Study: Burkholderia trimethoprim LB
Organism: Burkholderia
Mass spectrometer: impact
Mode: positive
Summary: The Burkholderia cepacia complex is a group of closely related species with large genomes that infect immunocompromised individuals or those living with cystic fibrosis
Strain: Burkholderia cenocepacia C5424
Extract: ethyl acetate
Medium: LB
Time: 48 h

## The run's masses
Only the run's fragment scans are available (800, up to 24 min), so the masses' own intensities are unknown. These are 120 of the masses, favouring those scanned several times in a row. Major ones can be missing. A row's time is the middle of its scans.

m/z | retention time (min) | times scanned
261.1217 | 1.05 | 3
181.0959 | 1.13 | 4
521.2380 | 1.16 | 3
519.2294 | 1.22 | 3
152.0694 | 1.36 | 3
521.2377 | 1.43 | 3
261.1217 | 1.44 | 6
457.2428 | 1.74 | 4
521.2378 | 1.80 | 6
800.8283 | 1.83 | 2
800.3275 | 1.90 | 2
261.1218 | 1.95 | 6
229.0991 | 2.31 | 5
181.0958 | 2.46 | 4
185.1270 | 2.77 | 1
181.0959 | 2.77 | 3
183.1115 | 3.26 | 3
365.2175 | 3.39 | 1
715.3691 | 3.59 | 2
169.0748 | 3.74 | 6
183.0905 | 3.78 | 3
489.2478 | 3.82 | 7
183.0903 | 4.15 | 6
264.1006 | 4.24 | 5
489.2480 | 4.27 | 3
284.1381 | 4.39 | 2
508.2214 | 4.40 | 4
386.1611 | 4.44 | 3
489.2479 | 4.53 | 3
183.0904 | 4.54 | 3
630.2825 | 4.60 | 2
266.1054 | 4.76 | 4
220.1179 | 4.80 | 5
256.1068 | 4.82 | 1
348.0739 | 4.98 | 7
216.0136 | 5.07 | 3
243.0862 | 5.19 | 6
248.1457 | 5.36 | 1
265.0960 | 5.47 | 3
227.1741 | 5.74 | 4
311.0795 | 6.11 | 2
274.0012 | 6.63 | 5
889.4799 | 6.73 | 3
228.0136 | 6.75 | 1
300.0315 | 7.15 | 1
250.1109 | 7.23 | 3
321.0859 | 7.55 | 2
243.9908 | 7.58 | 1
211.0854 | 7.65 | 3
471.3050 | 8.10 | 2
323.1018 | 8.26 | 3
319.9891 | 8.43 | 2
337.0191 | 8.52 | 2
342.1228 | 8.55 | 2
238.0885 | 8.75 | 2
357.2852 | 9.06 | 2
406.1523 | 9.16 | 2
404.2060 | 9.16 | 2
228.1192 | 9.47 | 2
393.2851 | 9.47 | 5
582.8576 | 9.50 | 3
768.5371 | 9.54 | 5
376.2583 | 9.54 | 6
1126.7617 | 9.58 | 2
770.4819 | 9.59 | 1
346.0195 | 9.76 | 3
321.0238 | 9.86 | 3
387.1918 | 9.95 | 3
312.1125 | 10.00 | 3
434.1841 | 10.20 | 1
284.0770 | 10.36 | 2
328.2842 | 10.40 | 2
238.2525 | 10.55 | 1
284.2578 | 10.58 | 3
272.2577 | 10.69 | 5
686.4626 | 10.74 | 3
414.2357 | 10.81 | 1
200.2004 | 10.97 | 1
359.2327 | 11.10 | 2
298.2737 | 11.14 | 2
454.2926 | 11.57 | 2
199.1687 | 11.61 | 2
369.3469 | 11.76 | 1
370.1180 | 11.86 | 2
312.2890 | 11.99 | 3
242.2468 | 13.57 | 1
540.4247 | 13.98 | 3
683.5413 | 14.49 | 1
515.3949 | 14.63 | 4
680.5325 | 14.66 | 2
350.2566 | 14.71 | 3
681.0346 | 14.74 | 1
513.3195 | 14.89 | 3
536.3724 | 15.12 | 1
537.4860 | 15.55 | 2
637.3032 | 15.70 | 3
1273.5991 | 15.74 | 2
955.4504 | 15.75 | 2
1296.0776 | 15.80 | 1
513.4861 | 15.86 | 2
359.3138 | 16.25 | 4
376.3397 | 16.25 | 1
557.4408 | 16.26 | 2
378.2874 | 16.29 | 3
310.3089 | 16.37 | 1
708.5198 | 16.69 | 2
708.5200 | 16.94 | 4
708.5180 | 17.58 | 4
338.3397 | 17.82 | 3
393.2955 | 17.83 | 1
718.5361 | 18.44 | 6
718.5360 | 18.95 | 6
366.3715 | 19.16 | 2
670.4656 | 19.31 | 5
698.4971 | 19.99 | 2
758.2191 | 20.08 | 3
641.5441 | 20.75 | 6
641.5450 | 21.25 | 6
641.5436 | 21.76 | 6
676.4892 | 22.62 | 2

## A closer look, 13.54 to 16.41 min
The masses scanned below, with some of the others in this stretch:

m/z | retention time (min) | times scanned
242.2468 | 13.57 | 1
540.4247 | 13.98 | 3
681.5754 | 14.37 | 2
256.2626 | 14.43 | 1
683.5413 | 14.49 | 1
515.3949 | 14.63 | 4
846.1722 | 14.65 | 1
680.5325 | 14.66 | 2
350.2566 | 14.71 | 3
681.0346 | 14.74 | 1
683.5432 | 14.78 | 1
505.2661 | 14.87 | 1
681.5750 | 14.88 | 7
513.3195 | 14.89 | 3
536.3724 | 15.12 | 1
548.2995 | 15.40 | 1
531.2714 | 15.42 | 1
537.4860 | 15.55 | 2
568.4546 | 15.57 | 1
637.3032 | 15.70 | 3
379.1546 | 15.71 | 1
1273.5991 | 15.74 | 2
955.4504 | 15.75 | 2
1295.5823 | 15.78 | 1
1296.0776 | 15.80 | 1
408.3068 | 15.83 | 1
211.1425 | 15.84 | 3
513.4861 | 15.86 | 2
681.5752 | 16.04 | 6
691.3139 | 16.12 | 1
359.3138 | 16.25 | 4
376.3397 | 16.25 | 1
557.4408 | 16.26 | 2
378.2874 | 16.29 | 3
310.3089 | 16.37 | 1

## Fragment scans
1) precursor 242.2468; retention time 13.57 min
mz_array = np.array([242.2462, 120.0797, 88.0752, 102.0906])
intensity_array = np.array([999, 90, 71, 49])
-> Ion C15H32NO+, likely [M+H]+ of C15H31NO; structure open. (p = 0.85).
Possible structures for C15H31NO [M+H]+ (probability): N-tridecylacetamide, CCCCCCCCCCCCCNC(C)=O: 0.22 | Pentadecanamide, CCCCCCCCCCCCCCC(N)=O: 0.07 | other: 0.71
Peak formulas, by exact mass: 88.0752 = C4H10NO+ | 102.0906 = C5H12NO+ | 242.2462 = precursor

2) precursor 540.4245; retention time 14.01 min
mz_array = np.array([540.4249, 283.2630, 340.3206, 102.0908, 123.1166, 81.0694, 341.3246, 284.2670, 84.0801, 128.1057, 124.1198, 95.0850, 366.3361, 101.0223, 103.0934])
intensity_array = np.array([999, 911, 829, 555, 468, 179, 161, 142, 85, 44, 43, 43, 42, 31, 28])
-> Ion C31H58NO6+, likely [M+H]+ of C31H57NO6; structure open. (p = 0.79).
Possible structures for C31H57NO6 [M+H]+ (probability): CCCCCCCCCCCCCCCC(=O)OCCN1C(C)(C)CC(OC(=O)CCC(=O)O)CC1(C)C (in silico): 0.23 | other: 0.77
Peak formulas, by exact mass: 81.0694 = C6H9+ | 84.0801 = C5H10N+ | 95.0850 = C7H11+ | 102.0908 = C5H12NO+ | 123.1166 = C9H15+ | 128.1057 = C7H14NO+ | 283.2630 = C18H35O2+ | 340.3206 = C21H42NO2+ | 366.3361 = C23H44NO2+ | 540.4249 = precursor

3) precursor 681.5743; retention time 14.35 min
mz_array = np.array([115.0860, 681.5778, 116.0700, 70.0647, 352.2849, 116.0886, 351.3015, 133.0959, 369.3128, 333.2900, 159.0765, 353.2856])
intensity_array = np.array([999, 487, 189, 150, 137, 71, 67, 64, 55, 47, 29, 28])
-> [M+H]+ of C40H76N2O6; a weak lead is CCCCCCCCCCCCCC(CC(=O)NC(CCCN)C(=O)O)OC(=O)CC(O)CCCCCCCC1CC1CCCCCC or something close to it. (p = 0.53).
Peak formulas, by exact mass: 70.0647 = C4H8N+ | 115.0860 = C5H11N2O+ | 116.0700 = C5H10NO2+ | 133.0959 = C5H13N2O2+ | 333.2900 = C21H37N2O+ | 352.2849 = C21H38NO3+ | 369.3128 = C26H41O+ | 681.5778 = precursor

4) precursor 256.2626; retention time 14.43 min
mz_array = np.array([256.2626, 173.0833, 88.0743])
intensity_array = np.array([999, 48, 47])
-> Ion formula C16H34NO+; adduct and structure open. This scan alone may not settle the call.

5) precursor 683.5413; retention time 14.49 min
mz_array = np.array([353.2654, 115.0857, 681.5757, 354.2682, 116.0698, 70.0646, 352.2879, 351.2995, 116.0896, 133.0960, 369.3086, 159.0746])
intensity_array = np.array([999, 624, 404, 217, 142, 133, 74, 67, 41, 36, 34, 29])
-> By mass alone: 116.0698 C5H10NO2+, 115.0857 C5H11N2O+, 70.0646 C4H8N+. Formula: undetermined. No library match.

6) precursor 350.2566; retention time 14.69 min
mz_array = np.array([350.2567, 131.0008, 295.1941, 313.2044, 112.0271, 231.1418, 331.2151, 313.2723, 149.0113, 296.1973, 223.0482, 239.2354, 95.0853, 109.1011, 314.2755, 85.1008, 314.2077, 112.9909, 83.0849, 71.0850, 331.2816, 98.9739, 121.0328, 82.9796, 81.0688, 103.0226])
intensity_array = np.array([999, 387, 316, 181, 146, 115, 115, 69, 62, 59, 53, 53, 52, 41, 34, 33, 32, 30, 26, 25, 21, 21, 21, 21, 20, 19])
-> By mass alone: 109.1011 C8H13+, 95.0853 C7H11+, 85.1008 C6H13+, 83.0849 C6H11+, 71.0850 C5H11+. Formula: undetermined. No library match.

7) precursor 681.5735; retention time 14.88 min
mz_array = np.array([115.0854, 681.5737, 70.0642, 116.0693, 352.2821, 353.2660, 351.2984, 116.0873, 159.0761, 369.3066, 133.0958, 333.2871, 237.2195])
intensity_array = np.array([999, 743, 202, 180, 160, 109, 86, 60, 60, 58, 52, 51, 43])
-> [M+H]+ of C40H76N2O6; a weak lead is CCCCCCCCCCCCCC(CC(=O)NC(CCCN)C(=O)O)OC(=O)CC(O)CCCCCCCC1CC1CCCCCC or something close to it. (p = 0.53).
Peak formulas, by exact mass: 70.0642 = C4H8N+ | 115.0854 = C5H11N2O+ | 116.0693 = C5H10NO2+ | 133.0958 = C5H13N2O2+ | 159.0761 = C6H11N2O3+ | 237.2195 = C16H29O+ | 333.2871 = C21H37N2O+ | 351.2984 = C21H39N2O2+ | 352.2821 = C21H38NO3+ | 353.2660 = C21H37O4+ | 681.5737 = precursor

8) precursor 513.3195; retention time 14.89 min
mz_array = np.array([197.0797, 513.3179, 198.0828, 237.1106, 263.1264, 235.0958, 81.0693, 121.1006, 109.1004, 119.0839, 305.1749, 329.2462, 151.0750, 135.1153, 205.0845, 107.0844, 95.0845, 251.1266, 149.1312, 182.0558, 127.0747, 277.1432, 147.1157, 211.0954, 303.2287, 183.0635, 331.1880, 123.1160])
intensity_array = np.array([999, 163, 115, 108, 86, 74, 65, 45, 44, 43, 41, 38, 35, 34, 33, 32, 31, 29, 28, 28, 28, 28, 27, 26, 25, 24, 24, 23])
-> Precursor ion composition C31H45O6+; no structure assigned.
Peak formulas, by exact mass: 81.0693 = C6H9+ | 109.1004 = C8H13+ | 119.0839 = C9H11+ | 121.1006 = C9H13+ | 197.0797 = C10H13O4+ | 235.0958 = C13H15O4+ | 237.1106 = C13H17O4+ | 263.1264 = C15H19O4+ | 305.1749 = C18H25O4+ | 513.3179 = precursor

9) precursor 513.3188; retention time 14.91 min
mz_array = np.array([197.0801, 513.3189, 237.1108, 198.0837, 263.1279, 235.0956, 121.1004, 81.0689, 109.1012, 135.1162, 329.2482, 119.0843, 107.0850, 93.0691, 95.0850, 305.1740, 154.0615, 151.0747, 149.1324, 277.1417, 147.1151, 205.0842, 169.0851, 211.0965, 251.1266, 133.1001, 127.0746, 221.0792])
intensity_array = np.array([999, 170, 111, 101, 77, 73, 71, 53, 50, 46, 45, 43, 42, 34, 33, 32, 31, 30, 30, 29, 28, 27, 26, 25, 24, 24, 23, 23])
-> Formula candidates: C31H45O6+, score 0.89. Assuming C31H45O6+: assigned product ions: 329.2482 C22H33O2+, 263.1279 C15H19O4+, 237.1108 C13H17O4+, 235.0956 C13H15O4+, 197.0801 C10H13O4+, 135.1162 C10H15+, 121.1004 C9H13+, 119.0843 C9H11+, 109.1012 C8H13+, 107.0850 C8H11+, 81.0689 C6H9+. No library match.

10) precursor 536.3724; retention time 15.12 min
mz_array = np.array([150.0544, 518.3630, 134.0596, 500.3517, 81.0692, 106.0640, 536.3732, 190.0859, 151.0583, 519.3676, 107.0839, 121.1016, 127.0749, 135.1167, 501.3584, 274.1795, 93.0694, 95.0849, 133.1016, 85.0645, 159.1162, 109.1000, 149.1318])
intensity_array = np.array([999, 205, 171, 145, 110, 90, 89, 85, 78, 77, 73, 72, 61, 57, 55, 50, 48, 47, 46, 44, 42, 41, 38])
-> Mass differences fit H2O to 518.3630, 2 H2O to 500.3517. Formula candidates: C34H50NO4+, score 0.87. Assuming C34H50NO4+: fragment formulas: 518.3630 C34H48NO3+, 500.3517 C34H46NO2+, 274.1795 C17H24NO2+, 190.0859 C11H12NO2+, 159.1162 C12H15+, 150.0544 C8H8NO2+, 135.1167 C10H15+, 134.0596 C8H8NO+, 133.1016 C10H13+, 127.0749 C7H11O2+, 121.1016 C9H13+, 109.1000 C8H13+, 107.0839 C8H11+, 106.0640 C7H8N+, 95.0849 C7H11+, 93.0694 C7H9+, 85.0645 C5H9O+, 81.0692 C6H9+. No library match.

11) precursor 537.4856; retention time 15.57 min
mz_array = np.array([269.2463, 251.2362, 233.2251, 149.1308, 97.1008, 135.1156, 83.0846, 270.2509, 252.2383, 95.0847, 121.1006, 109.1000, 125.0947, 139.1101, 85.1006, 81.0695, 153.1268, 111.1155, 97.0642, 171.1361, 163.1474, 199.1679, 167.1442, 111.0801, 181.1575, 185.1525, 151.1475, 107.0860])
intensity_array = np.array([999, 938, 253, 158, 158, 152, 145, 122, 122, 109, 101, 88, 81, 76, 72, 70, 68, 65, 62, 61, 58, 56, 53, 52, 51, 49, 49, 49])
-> Ion formula C34H65O4+; adduct and structure open. (p = 1.00).
Peak formulas, by exact mass: 81.0695 = C6H9+ | 83.0846 = C6H11+ | 85.1006 = C6H13+ | 95.0847 = C7H11+ | 97.0642 = C6H9O+ | 97.1008 = C7H13+ | 107.0860 = C8H11+ | 109.1000 = C8H13+ | 111.0801 = C7H11O+ | 111.1155 = C8H15+ | 121.1006 = C9H13+ | 125.0947 = C8H13O+ | 135.1156 = C10H15+ | 139.1101 = C9H15O+ | 149.1308 = C11H17+ | 151.1475 = C11H19+ | 153.1268 = C10H17O+ | 163.1474 = C12H19+ | 171.1361 = C10H19O2+ | 181.1575 = C12H21O+ | 185.1525 = C11H21O2+ | 199.1679 = C12H23O2+ | 233.2251 = C17H29+ | 251.2362 = C17H31O+ | 269.2463 = C17H33O2+

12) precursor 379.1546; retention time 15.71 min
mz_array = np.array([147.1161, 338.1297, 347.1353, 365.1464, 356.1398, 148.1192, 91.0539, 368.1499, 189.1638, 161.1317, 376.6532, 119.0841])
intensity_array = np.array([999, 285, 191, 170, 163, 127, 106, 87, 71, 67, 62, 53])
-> By mass alone: 161.1317 C12H17+, 147.1161 C11H15+, 91.0539 C7H7+. Formula: undetermined. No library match.

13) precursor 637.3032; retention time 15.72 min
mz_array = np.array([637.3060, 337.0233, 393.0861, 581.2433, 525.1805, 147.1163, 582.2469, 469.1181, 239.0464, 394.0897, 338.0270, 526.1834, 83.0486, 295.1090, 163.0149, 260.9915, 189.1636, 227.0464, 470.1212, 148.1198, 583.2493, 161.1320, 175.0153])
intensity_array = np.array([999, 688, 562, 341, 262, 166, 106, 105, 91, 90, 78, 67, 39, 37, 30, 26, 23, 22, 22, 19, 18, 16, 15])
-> Best ion formula, uncertain: C33H51O8P2+. (p = 0.58).
Possible structures for C33H50O8P2 [M+H]+ (probability): CC(C)(C)c1ccc(OP2(=O)OCC3(CO2)COP(=O)(Oc2ccc(C(C)(C)C)cc2C(C)(C)C)OC3)c(C(C)(C)C)c1: 0.47 | other: 0.53
Peak formulas, by exact mass: 83.0486 = C5H7O+ | 147.1163 = C11H15+ | 163.0149 = C5H8O4P+ | 393.0861 = C15H23O8P2+ | 469.1181 = C21H27O8P2+ | 525.1805 = C25H35O8P2+ | 581.2433 = C29H43O8P2+ | 637.3060 = precursor

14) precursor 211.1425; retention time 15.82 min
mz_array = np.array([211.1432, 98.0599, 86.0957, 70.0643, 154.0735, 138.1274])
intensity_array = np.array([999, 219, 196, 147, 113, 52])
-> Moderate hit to Cyclo(proline-leucine), CC(C)CC1NC(=O)C2CCCN2C1=O; C11H18N2O2 as [M+H]+. The formula is firmer than the structure.
Peak formulas, by exact mass: 70.0643 = C4H8N+ | 86.0957 = C5H12N+ | 98.0599 = C5H8NO+ | 138.1274 = C9H16N+ | 154.0735 = C7H10N2O2+• | 211.1432 = precursor

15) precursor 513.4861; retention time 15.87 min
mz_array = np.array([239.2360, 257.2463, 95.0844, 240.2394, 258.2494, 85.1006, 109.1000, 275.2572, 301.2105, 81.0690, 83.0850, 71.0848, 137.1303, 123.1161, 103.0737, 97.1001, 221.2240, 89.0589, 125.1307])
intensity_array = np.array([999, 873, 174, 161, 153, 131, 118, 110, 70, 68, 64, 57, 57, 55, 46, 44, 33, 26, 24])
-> Ion formula C32H65O4+; adduct and structure open. (p = 1.00).
Peak formulas, by exact mass: 71.0848 = C5H11+ | 81.0690 = C6H9+ | 83.0850 = C6H11+ | 85.1006 = C6H13+ | 95.0844 = C7H11+ | 97.1001 = C7H13+ | 103.0737 = C5H11O2+ | 109.1000 = C8H13+ | 123.1161 = C9H15+ | 239.2360 = C16H31O+ | 257.2463 = C16H33O2+ | 275.2572 = C16H35O3+

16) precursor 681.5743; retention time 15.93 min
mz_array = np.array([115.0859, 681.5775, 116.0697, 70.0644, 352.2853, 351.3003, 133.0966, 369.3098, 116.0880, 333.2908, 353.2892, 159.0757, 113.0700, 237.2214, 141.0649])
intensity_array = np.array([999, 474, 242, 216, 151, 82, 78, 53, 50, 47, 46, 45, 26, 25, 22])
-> [M+H]+ of C40H76N2O6; a weak lead is CCCCCCCCCCCCCC(CC(=O)NC(CCCN)C(=O)O)OC(=O)CC(O)CCCCCCCC1CC1CCCCCC or something close to it. (p = 0.53).
Peak formulas, by exact mass: 70.0644 = C4H8N+ | 115.0859 = C5H11N2O+ | 116.0697 = C5H10NO2+ | 133.0966 = C5H13N2O2+ | 159.0757 = C6H11N2O3+ | 333.2908 = C21H37N2O+ | 351.3003 = C21H39N2O2+ | 369.3098 = C21H41N2O3+ | 681.5775 = precursor

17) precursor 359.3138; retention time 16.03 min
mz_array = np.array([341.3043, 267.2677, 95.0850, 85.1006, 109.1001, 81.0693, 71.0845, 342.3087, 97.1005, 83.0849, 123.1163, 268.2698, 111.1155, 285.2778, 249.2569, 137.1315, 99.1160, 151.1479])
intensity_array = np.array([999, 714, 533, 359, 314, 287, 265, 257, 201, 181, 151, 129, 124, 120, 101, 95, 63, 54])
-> C21H42O4, [M+H]+: MG 18:0 or an isomer (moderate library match).
Peak formulas, by exact mass: 71.0845 = C5H11+ | 81.0693 = C6H9+ | 83.0849 = C6H11+ | 85.1006 = C6H13+ | 95.0850 = C7H11+ | 97.1005 = C7H13+ | 99.1160 = C7H15+ | 109.1001 = C8H13+ | 111.1155 = C8H15+ | 123.1163 = C9H15+ | 137.1315 = C10H17+ | 151.1479 = C11H19+ | 249.2569 = C18H33+ | 267.2677 = C18H35O+ | 285.2778 = C18H37O2+ | 341.3043 = C21H41O3+

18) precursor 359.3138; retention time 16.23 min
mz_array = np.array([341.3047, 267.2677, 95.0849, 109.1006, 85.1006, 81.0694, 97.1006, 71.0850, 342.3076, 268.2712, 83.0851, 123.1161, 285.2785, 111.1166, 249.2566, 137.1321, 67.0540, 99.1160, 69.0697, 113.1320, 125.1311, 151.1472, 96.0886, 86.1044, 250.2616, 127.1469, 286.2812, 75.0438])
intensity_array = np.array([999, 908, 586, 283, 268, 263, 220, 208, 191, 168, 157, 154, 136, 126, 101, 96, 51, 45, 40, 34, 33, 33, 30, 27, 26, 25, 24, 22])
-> C21H42O4, [M+H]+: MG 18:0 or an isomer (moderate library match).
Peak formulas, by exact mass: 67.0540 = C5H7+ | 69.0697 = C5H9+ | 71.0850 = C5H11+ | 75.0438 = C3H7O2+ | 81.0694 = C6H9+ | 83.0851 = C6H11+ | 85.1006 = C6H13+ | 95.0849 = C7H11+ | 97.1006 = C7H13+ | 99.1160 = C7H15+ | 109.1006 = C8H13+ | 111.1166 = C8H15+ | 123.1161 = C9H15+ | 125.1311 = C9H17+ | 137.1321 = C10H17+ | 151.1472 = C11H19+ | 249.2566 = C18H33+ | 267.2677 = C18H35O+ | 285.2785 = C18H37O2+ | 341.3047 = C21H41O3+

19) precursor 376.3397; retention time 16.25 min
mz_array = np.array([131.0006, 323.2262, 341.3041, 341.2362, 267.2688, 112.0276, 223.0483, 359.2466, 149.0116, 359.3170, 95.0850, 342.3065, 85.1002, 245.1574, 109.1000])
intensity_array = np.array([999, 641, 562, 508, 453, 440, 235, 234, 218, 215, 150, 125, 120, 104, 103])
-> This mass peaks at the same time as that of scan 17, and the two masses fit one molecule, C21H42O4, as [M+H]+ there and [M+NH4]+ here. So this ion is probably C21H46NO4+.

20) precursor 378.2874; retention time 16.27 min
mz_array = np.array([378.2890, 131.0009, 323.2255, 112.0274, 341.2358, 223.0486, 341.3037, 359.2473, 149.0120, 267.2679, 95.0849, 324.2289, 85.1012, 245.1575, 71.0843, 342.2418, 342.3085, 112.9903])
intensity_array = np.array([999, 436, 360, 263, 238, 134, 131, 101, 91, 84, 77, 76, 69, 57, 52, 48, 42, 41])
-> By mass alone: 95.0849 C7H11+, 85.1012 C6H13+, 71.0843 C5H11+. Formula: undetermined. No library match.

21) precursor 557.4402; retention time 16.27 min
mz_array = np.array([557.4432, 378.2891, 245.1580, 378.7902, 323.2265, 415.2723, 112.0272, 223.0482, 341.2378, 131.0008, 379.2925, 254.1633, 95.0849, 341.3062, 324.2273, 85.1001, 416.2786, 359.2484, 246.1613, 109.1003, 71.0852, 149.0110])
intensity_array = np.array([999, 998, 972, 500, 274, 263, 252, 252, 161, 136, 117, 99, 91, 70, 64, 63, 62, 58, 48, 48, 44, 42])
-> By mass alone: 95.0849 C7H11+, 85.1001 C6H13+. Formula: undetermined. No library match.

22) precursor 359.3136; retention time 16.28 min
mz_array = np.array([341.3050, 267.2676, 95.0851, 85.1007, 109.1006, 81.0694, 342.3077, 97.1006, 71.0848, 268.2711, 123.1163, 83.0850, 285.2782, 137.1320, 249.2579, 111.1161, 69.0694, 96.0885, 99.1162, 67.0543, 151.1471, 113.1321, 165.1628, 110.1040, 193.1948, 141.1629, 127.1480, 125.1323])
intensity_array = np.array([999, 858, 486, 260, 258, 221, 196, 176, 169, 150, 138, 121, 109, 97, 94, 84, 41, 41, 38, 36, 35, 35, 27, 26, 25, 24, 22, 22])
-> [M+H]+ of C21H42O4. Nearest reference: MG 18:0; the fit is partial.
Peak formulas, by exact mass: 67.0543 = C5H7+ | 69.0694 = C5H9+ | 71.0848 = C5H11+ | 81.0694 = C6H9+ | 83.0850 = C6H11+ | 85.1007 = C6H13+ | 95.0851 = C7H11+ | 97.1006 = C7H13+ | 99.1162 = C7H15+ | 109.1006 = C8H13+ | 111.1161 = C8H15+ | 123.1163 = C9H15+ | 125.1323 = C9H17+ | 137.1320 = C10H17+ | 151.1471 = C11H19+ | 165.1628 = C12H21+ | 249.2579 = C18H33+ | 267.2676 = C18H35O+ | 285.2782 = C18H37O2+ | 341.3050 = C21H41O3+

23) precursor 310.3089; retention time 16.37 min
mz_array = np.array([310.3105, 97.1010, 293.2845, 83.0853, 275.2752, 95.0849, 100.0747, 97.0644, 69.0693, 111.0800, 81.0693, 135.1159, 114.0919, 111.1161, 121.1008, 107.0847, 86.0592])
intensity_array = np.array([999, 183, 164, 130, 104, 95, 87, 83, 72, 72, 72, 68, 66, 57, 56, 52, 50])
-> Ion C20H40NO+, likely [M+H]+ of C20H39NO; structure open. (p = 0.82).
Peak formulas, by exact mass: 69.0693 = C5H9+ | 81.0693 = C6H9+ | 83.0853 = C6H11+ | 86.0592 = C4H8NO+ | 95.0849 = C7H11+ | 97.0644 = C6H9O+ | 97.1010 = C7H13+ | 100.0747 = C5H10NO+ | 107.0847 = C8H11+ | 111.0800 = C7H11O+ | 111.1161 = C8H15+ | 114.0919 = C6H12NO+ | 121.1008 = C9H13+ | 135.1159 = C10H15+ | 293.2845 = C20H37O+ | 310.3105 = precursor

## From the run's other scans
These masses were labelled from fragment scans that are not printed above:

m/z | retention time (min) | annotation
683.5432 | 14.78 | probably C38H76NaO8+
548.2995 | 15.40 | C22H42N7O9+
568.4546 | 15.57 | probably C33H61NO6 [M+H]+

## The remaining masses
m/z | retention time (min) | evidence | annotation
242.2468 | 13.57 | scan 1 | probably C15H31NO [M+H]+
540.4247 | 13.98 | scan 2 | probably C31H57NO6 [M+H]+
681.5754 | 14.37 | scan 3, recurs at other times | tentatively CCCCCCCCCCCCCC(CC(=O)NC(CCCN)C(=O)O)OC(=O)CC(O)CCCCCCCC1CC1CCCCCC or an isomer, C40H76N2O6 [M+H]+ (perhaps background, or a peak's tail)
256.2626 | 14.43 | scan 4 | probably C16H34NO+
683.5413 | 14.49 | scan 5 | not assigned
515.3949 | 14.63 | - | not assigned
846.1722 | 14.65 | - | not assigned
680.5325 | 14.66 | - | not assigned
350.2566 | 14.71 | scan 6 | not assigned
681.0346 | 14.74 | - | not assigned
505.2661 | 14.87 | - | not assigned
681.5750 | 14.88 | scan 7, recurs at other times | tentatively CCCCCCCCCCCCCC(CC(=O)NC(CCCN)C(=O)O)OC(=O)CC(O)CCCCCCCC1CC1CCCCCC or an isomer, C40H76N2O6 [M+H]+ (perhaps background, or a peak's tail)
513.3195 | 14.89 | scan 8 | C31H45O6+
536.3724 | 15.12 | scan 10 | not assigned
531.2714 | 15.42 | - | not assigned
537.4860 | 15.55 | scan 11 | C34H65O4+
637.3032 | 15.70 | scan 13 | tentatively C33H51O8P2+
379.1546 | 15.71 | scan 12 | not assigned
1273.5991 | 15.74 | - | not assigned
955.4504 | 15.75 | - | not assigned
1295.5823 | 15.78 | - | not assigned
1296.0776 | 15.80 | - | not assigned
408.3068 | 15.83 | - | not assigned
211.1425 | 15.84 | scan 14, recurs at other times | tentatively Cyclo(proline-leucine) or an isomer, C11H18N2O2 [M+H]+ (perhaps background, or a peak's tail)
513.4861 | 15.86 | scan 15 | C32H65O4+
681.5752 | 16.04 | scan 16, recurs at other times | tentatively CCCCCCCCCCCCCC(CC(=O)NC(CCCN)C(=O)O)OC(=O)CC(O)CCCCCCCC1CC1CCCCCC or an isomer, C40H76N2O6 [M+H]+ (perhaps background, or a peak's tail)
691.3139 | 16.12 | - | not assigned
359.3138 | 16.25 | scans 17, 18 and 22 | tentatively MG 18:0 or an isomer, C21H42O4 [M+H]+
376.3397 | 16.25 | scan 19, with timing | probably [M+NH4]+ of the molecule that gives 359.3138 (tentatively MG 18:0 or an isomer)
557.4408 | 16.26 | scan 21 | not assigned
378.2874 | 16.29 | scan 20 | not assigned
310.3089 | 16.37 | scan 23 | probably C20H39NO [M+H]+

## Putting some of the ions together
- At 16.25 min, 2 masses probably come from one molecule, tentatively MG 18:0 or an isomer (C21H42O4): 359.3138 [M+H]+ and 376.3397 [M+NH4]+.